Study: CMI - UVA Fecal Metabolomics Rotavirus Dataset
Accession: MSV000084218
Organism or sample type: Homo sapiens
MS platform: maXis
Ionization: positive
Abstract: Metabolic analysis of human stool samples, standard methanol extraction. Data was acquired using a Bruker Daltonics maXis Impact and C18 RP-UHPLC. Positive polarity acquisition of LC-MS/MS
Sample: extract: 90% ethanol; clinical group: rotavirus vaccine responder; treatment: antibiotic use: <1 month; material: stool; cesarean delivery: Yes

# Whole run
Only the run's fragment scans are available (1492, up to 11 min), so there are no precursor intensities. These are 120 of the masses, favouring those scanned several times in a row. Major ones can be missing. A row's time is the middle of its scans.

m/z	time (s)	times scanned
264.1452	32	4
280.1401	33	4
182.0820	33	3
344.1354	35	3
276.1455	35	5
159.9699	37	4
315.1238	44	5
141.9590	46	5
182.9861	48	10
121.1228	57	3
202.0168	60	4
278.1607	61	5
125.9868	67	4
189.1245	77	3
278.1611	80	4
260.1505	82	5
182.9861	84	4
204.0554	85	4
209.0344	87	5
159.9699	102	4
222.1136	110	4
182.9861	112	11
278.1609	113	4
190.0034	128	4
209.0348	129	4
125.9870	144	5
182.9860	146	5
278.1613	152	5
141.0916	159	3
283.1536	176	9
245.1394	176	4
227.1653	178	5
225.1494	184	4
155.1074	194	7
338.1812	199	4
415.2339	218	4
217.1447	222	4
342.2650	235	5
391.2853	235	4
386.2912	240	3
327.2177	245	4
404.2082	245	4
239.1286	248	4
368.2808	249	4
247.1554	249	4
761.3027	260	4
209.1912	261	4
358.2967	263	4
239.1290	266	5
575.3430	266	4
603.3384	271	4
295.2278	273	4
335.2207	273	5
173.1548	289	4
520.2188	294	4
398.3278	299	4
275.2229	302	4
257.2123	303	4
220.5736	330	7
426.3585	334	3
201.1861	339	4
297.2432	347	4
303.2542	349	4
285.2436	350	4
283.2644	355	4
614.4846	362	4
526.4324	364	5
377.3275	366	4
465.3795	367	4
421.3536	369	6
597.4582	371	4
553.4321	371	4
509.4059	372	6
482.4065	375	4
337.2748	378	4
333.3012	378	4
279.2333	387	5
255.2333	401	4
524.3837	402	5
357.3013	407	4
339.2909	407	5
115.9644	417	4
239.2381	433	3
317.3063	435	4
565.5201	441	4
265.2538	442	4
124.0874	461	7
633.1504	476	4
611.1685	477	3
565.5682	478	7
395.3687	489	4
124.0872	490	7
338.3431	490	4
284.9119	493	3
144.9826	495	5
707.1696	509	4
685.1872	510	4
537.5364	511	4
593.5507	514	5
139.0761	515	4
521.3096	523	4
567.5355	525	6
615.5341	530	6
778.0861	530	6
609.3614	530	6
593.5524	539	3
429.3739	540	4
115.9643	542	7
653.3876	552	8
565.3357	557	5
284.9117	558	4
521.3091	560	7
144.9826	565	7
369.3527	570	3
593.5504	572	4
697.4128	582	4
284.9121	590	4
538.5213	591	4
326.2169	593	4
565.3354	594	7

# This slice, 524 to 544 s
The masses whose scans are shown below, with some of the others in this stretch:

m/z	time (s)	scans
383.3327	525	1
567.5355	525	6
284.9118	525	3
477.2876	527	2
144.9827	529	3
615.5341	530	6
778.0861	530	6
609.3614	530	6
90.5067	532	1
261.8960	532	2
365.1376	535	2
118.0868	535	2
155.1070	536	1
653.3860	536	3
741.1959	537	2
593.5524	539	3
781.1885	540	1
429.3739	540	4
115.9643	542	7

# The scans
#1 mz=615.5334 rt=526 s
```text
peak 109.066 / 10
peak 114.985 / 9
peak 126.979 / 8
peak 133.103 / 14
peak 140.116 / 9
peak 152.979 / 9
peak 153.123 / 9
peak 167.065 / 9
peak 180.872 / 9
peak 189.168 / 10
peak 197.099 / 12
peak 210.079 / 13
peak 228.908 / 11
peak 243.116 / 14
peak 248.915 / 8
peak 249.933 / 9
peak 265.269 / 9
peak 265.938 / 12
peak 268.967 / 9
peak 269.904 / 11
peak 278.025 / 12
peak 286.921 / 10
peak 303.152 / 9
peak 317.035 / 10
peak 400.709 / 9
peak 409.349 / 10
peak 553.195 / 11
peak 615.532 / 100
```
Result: Tentative composition C38H72NaO4+. This ion alone may not settle the call.

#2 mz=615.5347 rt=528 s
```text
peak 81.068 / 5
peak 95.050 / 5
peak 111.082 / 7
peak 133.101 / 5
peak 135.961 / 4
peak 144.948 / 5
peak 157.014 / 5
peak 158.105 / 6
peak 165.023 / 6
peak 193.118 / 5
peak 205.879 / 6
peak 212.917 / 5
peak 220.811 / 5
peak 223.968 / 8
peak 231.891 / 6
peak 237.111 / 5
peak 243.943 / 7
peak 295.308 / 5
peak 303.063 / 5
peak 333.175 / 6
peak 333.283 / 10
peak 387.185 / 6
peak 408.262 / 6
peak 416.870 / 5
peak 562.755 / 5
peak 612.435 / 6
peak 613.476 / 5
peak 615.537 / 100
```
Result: Tentative composition C38H72NaO4+. This ion alone may not settle the call.

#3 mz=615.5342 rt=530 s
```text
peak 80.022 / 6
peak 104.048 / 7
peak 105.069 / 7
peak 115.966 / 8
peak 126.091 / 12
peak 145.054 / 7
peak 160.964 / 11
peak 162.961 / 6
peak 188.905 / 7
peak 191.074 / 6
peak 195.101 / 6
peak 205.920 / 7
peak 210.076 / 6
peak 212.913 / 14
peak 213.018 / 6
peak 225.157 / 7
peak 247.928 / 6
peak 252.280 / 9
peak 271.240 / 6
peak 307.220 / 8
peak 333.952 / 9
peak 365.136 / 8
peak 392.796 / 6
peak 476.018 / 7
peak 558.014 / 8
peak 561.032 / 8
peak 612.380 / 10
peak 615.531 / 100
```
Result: The ion is C38H72NaO4+. This ion alone may not settle the call.

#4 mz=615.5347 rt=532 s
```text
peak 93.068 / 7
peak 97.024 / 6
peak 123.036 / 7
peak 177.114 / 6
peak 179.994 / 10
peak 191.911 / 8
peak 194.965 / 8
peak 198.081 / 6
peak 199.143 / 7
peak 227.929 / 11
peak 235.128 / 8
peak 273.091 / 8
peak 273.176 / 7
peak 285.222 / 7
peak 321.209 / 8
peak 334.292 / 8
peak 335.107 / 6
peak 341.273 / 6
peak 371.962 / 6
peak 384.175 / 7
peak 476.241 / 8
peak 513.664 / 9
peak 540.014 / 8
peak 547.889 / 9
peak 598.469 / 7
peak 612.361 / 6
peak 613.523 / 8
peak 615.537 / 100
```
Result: The ion is C38H72NaO4+. This ion alone may not settle the call.

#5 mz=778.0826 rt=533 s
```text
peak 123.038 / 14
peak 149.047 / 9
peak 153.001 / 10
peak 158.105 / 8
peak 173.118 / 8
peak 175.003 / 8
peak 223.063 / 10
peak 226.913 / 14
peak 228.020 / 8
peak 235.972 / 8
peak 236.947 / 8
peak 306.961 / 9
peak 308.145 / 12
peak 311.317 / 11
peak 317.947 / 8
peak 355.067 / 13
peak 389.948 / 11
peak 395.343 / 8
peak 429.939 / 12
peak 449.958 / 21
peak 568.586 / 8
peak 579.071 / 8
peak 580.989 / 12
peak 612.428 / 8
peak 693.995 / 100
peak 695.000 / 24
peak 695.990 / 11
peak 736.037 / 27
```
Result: Losses from the precursor: C3H6 to 736.037. By mass alone: 173.118 C9H17O3+. No formula scored well. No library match.

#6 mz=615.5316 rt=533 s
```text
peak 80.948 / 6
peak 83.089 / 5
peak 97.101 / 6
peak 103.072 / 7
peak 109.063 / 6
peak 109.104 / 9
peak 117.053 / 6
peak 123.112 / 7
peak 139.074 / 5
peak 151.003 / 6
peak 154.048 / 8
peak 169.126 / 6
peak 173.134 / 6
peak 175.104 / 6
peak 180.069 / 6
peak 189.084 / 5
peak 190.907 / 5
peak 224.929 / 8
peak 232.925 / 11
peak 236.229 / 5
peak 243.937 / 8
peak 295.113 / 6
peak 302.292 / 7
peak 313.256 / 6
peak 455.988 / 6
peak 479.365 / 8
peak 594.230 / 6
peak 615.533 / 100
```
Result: Tentative composition C38H72NaO4+. This ion alone may not settle the call.

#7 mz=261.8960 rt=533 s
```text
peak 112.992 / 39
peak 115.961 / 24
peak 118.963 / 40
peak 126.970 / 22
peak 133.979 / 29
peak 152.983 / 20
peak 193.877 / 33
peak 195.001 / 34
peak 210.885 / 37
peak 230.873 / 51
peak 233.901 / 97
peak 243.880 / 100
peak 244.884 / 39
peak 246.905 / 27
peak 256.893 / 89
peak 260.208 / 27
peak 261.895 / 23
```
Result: Likely inorganic or metal-containing ion.

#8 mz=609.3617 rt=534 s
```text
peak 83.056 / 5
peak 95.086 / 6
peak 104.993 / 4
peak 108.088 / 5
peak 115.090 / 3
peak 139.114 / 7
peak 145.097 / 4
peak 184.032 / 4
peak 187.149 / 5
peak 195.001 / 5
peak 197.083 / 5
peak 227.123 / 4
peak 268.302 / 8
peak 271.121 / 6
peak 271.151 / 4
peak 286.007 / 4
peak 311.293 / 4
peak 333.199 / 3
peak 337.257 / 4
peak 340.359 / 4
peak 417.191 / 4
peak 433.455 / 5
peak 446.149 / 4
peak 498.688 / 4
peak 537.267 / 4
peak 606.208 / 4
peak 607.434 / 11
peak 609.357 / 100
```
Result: By mass alone: 95.086 C7H11+. No formula scored well. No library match.

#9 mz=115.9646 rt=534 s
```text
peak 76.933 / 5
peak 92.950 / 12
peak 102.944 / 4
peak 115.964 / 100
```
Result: Likely inorganic or metal-containing ion. A better scan would help confirm this.

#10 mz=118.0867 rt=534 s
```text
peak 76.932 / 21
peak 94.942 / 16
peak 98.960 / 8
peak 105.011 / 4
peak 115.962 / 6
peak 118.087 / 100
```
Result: The ion is C5H12NO2+.

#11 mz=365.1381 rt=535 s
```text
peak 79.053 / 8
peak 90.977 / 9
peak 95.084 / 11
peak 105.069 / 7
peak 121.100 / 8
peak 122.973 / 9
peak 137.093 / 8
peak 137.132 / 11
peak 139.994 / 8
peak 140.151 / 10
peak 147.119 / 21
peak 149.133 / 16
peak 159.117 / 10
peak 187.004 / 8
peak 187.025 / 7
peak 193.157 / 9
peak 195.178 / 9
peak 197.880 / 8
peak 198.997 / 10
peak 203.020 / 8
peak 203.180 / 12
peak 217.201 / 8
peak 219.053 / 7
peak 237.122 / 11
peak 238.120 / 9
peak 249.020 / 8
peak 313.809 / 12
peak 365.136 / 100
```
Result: Tentative composition C20H22NaO5+. A better scan would help confirm this.

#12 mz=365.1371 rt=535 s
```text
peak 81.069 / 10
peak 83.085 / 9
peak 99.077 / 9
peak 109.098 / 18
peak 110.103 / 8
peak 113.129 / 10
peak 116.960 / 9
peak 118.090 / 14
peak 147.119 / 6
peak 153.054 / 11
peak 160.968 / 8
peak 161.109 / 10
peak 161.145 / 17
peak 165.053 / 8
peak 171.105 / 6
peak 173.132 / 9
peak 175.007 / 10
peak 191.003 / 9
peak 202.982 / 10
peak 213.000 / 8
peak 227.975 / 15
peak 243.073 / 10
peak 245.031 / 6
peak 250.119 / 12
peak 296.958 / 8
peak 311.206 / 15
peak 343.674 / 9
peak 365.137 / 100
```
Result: Tentative composition C20H22NaO5+.

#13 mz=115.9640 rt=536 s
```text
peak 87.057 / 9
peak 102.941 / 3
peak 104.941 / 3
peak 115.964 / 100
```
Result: Likely inorganic or metal-containing ion. A better scan would help confirm this.

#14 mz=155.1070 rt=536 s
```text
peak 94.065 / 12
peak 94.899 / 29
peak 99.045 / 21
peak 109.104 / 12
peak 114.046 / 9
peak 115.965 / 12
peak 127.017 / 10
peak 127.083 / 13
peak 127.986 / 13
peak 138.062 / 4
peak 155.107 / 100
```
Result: Tentative composition C9H15O2+.

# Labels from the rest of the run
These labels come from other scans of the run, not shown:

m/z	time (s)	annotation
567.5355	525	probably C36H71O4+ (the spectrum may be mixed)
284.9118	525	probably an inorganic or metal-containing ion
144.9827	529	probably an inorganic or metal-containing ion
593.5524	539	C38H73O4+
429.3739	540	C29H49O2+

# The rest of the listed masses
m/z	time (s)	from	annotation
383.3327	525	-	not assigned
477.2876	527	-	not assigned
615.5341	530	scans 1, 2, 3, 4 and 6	tentatively C38H72NaO4+
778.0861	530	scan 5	not assigned
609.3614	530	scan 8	not assigned
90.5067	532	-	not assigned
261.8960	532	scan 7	probably an inorganic or metal-containing ion
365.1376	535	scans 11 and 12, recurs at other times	tentatively C20H22NaO5+ (perhaps background, or a peak's tail)
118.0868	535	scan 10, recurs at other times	probably C5H12NO2+ (perhaps background, or a peak's tail)
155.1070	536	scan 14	tentatively C9H15O2+
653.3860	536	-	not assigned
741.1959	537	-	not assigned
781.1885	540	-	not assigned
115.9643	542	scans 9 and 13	probably an inorganic or metal-containing ion